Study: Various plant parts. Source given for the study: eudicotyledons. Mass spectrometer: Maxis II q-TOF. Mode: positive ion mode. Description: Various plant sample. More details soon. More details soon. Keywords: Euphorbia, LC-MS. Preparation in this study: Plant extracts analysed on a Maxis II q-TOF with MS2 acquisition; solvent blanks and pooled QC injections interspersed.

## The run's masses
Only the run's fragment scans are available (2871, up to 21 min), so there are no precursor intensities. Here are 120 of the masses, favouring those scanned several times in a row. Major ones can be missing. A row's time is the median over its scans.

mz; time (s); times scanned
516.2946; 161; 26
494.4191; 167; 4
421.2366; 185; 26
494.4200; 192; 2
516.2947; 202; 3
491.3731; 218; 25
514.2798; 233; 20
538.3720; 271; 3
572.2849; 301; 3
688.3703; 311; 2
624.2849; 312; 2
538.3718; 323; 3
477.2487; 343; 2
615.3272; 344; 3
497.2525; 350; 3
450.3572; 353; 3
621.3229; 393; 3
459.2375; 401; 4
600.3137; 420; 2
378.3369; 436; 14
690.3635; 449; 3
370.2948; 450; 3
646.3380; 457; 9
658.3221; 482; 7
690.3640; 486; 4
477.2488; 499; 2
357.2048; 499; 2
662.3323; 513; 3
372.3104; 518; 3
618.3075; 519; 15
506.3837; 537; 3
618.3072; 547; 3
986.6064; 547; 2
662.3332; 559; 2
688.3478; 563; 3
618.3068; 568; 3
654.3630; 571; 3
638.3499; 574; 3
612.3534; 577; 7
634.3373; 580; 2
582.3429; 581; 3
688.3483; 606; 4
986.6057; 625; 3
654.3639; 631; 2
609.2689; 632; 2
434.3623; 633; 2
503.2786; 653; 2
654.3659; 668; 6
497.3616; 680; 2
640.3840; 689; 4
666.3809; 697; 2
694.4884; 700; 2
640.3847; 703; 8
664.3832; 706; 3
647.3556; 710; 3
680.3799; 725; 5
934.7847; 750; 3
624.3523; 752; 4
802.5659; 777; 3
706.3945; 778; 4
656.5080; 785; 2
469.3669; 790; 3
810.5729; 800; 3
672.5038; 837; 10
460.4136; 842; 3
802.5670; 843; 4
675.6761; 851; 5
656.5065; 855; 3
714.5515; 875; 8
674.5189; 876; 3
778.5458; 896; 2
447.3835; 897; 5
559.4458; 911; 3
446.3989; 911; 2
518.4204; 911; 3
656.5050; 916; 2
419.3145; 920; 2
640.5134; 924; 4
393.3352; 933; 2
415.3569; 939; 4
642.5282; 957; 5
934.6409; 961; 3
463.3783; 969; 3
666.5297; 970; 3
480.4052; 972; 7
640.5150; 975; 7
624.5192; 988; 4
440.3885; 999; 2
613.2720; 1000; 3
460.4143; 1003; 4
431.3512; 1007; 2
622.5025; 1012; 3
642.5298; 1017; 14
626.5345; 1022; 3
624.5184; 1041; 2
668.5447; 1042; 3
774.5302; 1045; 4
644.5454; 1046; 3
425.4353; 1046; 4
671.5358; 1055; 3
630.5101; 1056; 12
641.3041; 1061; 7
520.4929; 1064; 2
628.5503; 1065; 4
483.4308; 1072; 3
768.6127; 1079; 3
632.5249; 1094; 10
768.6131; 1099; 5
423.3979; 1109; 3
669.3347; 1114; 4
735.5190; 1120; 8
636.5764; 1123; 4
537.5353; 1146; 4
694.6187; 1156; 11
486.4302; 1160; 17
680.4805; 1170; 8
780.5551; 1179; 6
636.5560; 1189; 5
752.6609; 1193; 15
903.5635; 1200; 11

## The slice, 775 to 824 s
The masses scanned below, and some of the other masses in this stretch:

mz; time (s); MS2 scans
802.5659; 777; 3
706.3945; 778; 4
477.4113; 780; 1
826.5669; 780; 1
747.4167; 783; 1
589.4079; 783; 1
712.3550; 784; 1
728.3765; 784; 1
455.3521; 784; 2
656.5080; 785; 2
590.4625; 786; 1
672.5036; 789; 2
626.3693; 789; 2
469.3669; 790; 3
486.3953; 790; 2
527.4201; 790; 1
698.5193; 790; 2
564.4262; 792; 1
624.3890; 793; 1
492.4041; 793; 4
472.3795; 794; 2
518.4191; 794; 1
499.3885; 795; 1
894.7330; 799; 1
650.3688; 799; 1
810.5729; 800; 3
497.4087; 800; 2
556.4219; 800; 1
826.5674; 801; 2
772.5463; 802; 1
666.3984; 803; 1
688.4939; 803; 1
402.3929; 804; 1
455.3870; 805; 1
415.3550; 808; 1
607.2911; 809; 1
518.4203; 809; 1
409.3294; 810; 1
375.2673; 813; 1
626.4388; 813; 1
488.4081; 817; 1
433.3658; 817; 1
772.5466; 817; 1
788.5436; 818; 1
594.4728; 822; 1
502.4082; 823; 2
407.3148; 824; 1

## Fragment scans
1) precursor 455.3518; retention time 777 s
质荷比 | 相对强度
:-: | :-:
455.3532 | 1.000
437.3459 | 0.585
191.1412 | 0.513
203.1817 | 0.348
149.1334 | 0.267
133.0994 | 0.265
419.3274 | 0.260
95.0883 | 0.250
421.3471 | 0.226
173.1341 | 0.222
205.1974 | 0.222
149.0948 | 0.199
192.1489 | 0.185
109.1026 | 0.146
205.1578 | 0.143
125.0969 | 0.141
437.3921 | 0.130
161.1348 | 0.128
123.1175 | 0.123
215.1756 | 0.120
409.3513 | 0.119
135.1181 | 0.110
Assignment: Ion formula C30H47O3+; adduct and structure open.

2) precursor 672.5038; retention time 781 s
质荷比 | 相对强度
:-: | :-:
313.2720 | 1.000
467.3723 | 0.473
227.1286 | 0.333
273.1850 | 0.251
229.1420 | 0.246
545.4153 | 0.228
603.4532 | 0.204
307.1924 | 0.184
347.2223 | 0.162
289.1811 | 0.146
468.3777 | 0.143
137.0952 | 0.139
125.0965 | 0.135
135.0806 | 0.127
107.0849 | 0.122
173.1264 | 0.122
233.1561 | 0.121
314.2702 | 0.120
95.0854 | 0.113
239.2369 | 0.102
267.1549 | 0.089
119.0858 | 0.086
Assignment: Fragments with one fitting formula: 135.0806 C9H11O+, 125.0965 C8H13O+, 119.0858 C9H11+, 107.0849 C8H11+, 95.0854 C7H11+.

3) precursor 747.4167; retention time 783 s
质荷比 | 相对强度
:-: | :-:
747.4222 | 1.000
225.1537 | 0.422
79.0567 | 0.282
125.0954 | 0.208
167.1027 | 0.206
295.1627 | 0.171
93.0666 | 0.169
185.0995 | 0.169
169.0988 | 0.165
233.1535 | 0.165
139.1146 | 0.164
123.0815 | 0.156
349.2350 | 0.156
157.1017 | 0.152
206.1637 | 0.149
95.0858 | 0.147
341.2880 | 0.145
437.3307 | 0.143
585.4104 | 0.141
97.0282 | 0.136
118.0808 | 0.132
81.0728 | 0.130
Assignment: Fragments with one fitting formula: 95.0858 C7H11+.

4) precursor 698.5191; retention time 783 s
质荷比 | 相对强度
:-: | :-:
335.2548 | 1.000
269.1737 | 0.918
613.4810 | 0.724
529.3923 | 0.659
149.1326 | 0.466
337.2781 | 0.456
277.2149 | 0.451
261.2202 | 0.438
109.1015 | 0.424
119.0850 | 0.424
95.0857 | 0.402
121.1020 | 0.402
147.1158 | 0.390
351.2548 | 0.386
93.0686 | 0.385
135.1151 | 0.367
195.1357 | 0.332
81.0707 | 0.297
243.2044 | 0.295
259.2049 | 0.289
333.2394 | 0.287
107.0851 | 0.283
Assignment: Fragments with one fitting formula: 149.1326 C11H17+, 147.1158 C11H15+, 119.0850 C9H11+, 109.1015 C8H13+, 107.0851 C8H11+, 95.0857 C7H11+.

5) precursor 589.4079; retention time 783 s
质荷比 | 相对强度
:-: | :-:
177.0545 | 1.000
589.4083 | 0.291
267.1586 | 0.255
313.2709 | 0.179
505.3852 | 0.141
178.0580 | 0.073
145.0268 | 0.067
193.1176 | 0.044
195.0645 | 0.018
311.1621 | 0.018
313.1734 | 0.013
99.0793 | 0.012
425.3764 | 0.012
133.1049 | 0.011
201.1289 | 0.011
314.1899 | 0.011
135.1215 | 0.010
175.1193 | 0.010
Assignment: Ion C35H57O7+, likely [M+H]+ of C35H56O7; structure open.
Fragment ions:
  589.4083 C35H57O7+ precursor
  505.3852 C31H53O5+
  313.2709 C19H37O3+
  267.1586 C15H23O4+
  177.0545 C10H9O3+
  145.0268 C9H5O2+
Chance of each structure for C35H56O7 [M+H]+:
  40% COc1cc(C=CC(=O)OCC2COC(=O)CCCCCCCCCCCCCCCCCCCCCO2)ccc1O
  60% something else

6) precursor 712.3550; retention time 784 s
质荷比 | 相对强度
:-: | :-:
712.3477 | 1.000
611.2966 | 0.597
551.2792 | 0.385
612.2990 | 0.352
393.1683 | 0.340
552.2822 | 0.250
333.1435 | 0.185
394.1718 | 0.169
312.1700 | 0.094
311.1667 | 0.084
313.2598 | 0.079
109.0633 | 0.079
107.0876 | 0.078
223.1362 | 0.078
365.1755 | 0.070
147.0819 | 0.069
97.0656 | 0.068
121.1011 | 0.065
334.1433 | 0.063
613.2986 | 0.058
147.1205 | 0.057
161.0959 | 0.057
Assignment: Unknown.

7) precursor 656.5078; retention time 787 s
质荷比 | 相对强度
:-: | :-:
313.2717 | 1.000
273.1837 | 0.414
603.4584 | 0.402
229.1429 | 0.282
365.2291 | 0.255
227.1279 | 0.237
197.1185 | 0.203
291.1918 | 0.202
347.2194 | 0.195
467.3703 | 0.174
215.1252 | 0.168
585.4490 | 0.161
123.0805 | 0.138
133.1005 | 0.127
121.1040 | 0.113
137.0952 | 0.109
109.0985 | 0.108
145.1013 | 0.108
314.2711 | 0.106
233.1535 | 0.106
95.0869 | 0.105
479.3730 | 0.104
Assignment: Ion formula C37H70NO8+; adduct and structure open.
Fragment ions:
  603.4584 C37H63O6+
  585.4490 C37H61O5+
  479.3730 C29H51O5+
  467.3703 C28H51O5+
  347.2194 C21H31O4+
  313.2717 C19H37O3+
  273.1837 C18H25O2+
  233.1535 C15H21O2+
  229.1429 C12H21O4+
  227.1279 C12H19O4+
  197.1185 C14H15N+•
  145.1013 C11H13+
  137.0952 C9H13O+
  123.0805 C8H11O+

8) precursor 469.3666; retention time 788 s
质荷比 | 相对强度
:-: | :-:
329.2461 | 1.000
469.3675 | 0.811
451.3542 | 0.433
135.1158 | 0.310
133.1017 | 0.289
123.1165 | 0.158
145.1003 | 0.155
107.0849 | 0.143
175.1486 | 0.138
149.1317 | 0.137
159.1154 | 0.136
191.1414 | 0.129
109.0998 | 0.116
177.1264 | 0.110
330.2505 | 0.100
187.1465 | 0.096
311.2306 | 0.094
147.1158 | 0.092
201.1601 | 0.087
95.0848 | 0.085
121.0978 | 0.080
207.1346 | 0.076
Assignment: Ion formula C31H49O3+; adduct and structure open.
Fragment ions:
  469.3675 C31H49O3+ precursor
  451.3542 C31H47O2+
  329.2461 C22H33O2+
  191.1414 C13H19O+
  187.1465 C14H19+
  177.1264 C12H17O+
  175.1486 C13H19+
  159.1154 C12H15+
  149.1317 C11H17+
  147.1158 C11H15+
  145.1003 C11H13+
  135.1158 C10H15+
  123.1165 C9H15+
  109.0998 C8H13+
  107.0849 C8H11+
  95.0848 C7H11+

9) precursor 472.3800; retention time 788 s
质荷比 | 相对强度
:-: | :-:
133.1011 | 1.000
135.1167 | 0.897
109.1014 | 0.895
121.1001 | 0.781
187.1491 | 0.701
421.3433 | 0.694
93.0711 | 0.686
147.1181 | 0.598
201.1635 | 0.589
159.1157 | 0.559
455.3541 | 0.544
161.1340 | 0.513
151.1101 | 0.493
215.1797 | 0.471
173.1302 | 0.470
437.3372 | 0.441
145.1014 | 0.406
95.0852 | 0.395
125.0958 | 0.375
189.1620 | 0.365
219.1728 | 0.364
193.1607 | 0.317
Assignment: Ion C30H50NO3+, likely [M+NH4]+ of C30H46O3; structure open. A better scan would help confirm this.
Fragment ions:
  437.3372 C30H45O2+
  219.1728 C15H23O+
  215.1797 C16H23+
  201.1635 C15H21+
  189.1620 C14H21+
  159.1157 C12H15+
  145.1014 C11H13+
  135.1167 C10H15+
  125.0958 C8H13O+
  109.1014 C8H13+
  95.0852 C7H11+

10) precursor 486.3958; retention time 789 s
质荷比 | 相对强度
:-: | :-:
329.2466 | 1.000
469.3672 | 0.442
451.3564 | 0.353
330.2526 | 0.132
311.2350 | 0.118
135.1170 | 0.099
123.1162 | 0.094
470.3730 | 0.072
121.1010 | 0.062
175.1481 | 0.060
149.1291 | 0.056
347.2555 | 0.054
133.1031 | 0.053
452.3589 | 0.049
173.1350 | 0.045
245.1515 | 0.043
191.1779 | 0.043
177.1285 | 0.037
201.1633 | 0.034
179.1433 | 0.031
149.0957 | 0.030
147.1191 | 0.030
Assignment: Ion C31H52NO3+, likely [M+NH4]+ of C31H48O3; structure open.
Fragment ions:
  469.3672 C31H49O3+
  451.3564 C31H47O2+
  347.2555 C22H35O3+
  329.2466 C22H33O2+
  311.2350 C22H31O+
  245.1515 C16H21O2+
  191.1779 C14H23+
  175.1481 C13H19+
  135.1170 C10H15+
  123.1162 C9H15+

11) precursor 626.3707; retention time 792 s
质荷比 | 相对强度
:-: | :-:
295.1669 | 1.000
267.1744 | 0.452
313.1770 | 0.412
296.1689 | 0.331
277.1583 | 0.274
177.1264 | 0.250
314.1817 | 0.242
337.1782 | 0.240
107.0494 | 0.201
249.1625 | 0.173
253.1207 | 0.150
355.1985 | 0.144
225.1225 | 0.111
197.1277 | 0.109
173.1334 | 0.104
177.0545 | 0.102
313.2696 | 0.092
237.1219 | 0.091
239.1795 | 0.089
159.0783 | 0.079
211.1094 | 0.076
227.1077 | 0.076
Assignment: Ion formula probably C36H52NO8+.
Fragment ions:
  355.1985 C18H29NO6+•
  337.1782 C22H25O3+
  314.1817 C12H28NO8+
  313.1770 C20H25O3+
  295.1669 C20H23O2+
  277.1583 C20H21O+
  267.1744 C19H23O+
  253.1207 C17H17O2+
  249.1625 C19H21+
  239.1795 C18H23+
  177.1264 C12H17O+
  177.0545 C10H9O3+
  107.0494 C7H7O+

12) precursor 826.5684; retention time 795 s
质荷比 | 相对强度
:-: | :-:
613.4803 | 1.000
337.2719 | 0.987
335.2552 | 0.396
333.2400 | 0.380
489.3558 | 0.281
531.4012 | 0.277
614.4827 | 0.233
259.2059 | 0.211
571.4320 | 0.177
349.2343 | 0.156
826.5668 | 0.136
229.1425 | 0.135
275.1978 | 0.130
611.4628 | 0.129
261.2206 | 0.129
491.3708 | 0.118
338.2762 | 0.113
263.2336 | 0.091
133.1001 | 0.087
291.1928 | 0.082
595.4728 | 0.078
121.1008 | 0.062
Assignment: No annotation.

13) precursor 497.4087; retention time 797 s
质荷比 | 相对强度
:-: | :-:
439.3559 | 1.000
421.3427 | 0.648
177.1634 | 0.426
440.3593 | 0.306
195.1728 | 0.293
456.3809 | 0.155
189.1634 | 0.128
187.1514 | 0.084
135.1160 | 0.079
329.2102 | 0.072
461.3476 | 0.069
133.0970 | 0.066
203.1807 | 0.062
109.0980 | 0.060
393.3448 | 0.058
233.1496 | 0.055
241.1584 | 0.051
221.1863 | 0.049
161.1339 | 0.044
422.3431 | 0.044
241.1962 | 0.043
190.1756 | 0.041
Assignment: Ion formula probably C32H53N2O2+. Another ion of the same compound would help confirm this.
Fragment ions:
  456.3809 C30H50NO2+
  439.3559 C30H47O2+
  421.3427 C30H45O+
  393.3448 C24H45N2O2+
  241.1584 C17H21O+
  195.1728 C13H23O+
  189.1634 C14H21+
  177.1634 C13H21+
  135.1160 C10H15+

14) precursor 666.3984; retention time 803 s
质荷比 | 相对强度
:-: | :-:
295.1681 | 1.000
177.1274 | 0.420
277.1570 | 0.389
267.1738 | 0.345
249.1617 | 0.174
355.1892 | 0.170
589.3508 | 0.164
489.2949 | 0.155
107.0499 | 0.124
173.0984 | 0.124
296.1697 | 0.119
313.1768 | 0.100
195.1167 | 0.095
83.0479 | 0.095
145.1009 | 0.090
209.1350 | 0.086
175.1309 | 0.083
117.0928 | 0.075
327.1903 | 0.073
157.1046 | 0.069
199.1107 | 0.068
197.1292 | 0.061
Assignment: Ion formula probably C39H56NO8+.
Fragment ions:
  589.3508 C37H49O6+
  355.1892 C22H27O4+
  313.1768 C20H25O3+
  295.1681 C20H23O2+
  277.1570 C20H21O+
  267.1738 C19H23O+
  249.1617 C19H21+
  199.1107 C14H15O+
  195.1167 C15H15+
  177.1274 C12H17O+
  145.1009 C11H13+
  83.0479 C5H7O+

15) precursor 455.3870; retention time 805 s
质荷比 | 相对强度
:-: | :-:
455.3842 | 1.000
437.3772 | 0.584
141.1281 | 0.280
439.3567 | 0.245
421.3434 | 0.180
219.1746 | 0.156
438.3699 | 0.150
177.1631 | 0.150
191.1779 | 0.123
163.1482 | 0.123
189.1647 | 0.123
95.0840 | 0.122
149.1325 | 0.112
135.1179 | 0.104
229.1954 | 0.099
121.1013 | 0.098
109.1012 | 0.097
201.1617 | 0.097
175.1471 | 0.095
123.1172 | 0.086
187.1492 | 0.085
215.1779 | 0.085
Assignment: Ion formula C31H51O2+; adduct and structure open.
Fragment ions:
  455.3842 C31H51O2+ precursor
  439.3567 C30H47O2+
  437.3772 C31H49O+
  421.3434 C30H45O+
  229.1954 C17H25+
  219.1746 C15H23O+
  215.1779 C16H23+
  191.1779 C14H23+
  177.1631 C13H21+
  175.1471 C13H19+
  163.1482 C12H19+
  149.1325 C11H17+
  123.1172 C9H15+
  109.1012 C8H13+

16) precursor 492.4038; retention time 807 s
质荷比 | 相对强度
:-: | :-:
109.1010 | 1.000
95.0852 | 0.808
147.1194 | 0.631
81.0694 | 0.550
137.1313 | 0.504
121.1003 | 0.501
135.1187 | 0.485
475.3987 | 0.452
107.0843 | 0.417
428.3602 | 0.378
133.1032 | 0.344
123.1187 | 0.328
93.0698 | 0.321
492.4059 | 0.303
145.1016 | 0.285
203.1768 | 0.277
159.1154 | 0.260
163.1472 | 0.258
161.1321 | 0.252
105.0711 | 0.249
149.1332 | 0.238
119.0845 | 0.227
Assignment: Ion formula C30H54NO4+; adduct and structure open. Class: Prenol lipids.
Fragment ions:
  492.4059 C30H54NO4+ precursor
  475.3987 C30H53NO3+•
  163.1472 C12H19+
  161.1321 C12H17+
  159.1154 C12H15+
  145.1016 C11H13+
  137.1313 C10H17+
  119.0845 C9H11+
  109.1010 C8H13+
  107.0843 C8H11+
  95.0852 C7H11+
  93.0698 C7H9+
  81.0694 C6H9+

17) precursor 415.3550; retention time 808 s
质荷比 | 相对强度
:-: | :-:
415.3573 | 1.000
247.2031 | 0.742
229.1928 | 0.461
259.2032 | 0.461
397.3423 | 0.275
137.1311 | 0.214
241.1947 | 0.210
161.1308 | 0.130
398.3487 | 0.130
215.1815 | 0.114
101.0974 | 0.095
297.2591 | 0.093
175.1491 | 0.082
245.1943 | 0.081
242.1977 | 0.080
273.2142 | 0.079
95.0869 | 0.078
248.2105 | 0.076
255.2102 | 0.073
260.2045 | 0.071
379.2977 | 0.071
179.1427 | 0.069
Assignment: Ion formula probably C28H47O2+. A better scan would help confirm this.
Fragment ions:
  415.3573 C28H47O2+ precursor
  259.2032 C18H27O+
  255.2102 C19H27+
  247.2031 C17H27O+
  241.1947 C18H25+
  229.1928 C17H25+
  179.1427 C12H19O+
  161.1308 C12H17+
  137.1311 C10H17+

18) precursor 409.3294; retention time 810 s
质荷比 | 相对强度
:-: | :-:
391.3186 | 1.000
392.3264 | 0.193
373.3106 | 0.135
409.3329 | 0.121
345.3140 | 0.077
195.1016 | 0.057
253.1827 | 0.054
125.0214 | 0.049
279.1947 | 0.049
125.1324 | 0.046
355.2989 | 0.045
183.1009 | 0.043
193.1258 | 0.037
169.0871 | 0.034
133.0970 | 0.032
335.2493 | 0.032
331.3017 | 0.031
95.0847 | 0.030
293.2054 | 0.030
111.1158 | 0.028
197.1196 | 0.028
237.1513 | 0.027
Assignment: Ion C25H45O4+, likely [M+H]+ of C25H44O4; structure open.
Fragment ions:
  409.3329 C25H45O4+ precursor
  392.3264 C25H44O3+•
  391.3186 C25H43O3+
  373.3106 C25H41O2+
  355.2989 C25H39O+
  345.3140 C24H41O+
  279.1947 C17H27O3+
  195.1016 C11H15O3+
  183.1009 C10H15O3+
  125.1324 C9H17+

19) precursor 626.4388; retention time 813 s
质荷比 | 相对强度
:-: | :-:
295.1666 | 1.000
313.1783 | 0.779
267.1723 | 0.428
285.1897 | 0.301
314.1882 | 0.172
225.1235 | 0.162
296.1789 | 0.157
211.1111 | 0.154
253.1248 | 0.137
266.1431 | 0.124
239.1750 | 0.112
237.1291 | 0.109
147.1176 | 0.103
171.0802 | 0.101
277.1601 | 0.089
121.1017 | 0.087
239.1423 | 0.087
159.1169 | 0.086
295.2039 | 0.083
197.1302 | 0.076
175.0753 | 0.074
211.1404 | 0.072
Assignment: Fragments with one fitting formula: 159.1169 C12H15+.

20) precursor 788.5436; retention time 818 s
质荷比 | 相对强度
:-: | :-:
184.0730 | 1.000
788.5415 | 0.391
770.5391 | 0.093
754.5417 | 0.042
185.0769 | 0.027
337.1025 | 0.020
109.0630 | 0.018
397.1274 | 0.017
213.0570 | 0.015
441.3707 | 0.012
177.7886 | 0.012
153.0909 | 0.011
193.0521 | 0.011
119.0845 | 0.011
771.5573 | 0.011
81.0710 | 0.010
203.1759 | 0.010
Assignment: Probably PS 36:2, C42H78NO10P, as [M+H]+.
Fragment ions:
  788.5415 C42H79NO10P+ precursor
  184.0730 C5H15NO4P+

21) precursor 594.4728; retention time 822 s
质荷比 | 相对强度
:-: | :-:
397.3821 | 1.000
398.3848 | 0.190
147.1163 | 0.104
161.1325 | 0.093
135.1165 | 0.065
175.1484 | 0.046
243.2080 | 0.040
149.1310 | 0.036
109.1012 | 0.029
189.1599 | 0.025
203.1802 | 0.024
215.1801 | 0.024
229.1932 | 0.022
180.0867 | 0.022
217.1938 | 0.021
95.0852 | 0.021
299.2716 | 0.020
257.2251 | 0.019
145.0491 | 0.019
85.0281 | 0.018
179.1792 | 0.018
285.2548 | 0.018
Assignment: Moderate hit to Daucosterol, CCC(CCC(C)C1CCC2C3CC=C4CC(OC5OC(CO)C(O)C(O)C5O)CCC4(C)C3CCC12C)C(C)C; C35H60O6 as [M+NH4]+. The formula is firmer than the structure.
Fragment ions:
  397.3821 C29H49+
  257.2251 C19H29+
  180.0867 C6H14NO5+
  175.1484 C13H19+
  161.1325 C12H17+
  149.1310 C11H17+
  135.1165 C10H15+
  109.1012 C8H13+

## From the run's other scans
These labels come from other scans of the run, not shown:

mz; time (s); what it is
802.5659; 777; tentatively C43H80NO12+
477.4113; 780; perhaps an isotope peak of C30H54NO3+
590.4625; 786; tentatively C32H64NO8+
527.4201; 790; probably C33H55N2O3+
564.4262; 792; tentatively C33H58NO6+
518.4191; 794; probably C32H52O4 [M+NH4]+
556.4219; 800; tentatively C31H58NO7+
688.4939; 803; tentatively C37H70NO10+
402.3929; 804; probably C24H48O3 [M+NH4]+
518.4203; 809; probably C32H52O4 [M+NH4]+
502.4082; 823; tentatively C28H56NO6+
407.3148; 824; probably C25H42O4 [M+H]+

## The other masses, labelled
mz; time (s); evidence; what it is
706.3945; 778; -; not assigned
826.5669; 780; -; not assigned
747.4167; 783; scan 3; not assigned
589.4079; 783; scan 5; probably C35H56O7 [M+H]+
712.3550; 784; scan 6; not assigned
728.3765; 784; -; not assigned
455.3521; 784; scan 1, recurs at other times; probably C30H47O3+ (perhaps background, or a peak's tail)
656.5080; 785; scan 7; C37H70NO8+
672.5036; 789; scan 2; not assigned
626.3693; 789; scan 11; tentatively C36H52NO8+
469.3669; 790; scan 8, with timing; probably [M+H]+ of the molecule that gives 486.3953 (C31H48O3)
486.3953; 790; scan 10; probably C31H48O3 [M+NH4]+
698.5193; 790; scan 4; not assigned
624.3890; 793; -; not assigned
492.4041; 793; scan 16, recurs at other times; C30H54NO4+ (perhaps background, or a peak's tail)
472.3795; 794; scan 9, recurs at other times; probably C30H46O3 [M+NH4]+ (perhaps background, or a peak's tail)
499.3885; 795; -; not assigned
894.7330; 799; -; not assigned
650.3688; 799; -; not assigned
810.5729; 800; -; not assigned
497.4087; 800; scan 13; tentatively C32H53N2O2+
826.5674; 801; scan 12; not assigned
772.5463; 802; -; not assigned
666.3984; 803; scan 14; tentatively C39H56NO8+
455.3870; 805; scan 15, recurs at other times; C31H51O2+ (perhaps background, or a peak's tail)
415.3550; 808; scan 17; tentatively C28H47O2+
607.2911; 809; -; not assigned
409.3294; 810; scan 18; probably C25H44O4 [M+H]+
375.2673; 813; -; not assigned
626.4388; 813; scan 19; not assigned
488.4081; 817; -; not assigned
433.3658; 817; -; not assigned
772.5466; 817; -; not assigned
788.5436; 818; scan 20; likely PS 36:2, C42H78NO10P [M+H]+
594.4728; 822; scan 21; tentatively Daucosterol or an isomer, C35H60O6 [M+NH4]+

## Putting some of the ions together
- At 790 s, 2 masses probably come from one molecule, C31H48O3: 486.3953 [M+NH4]+ and 469.3669 [M+H]+.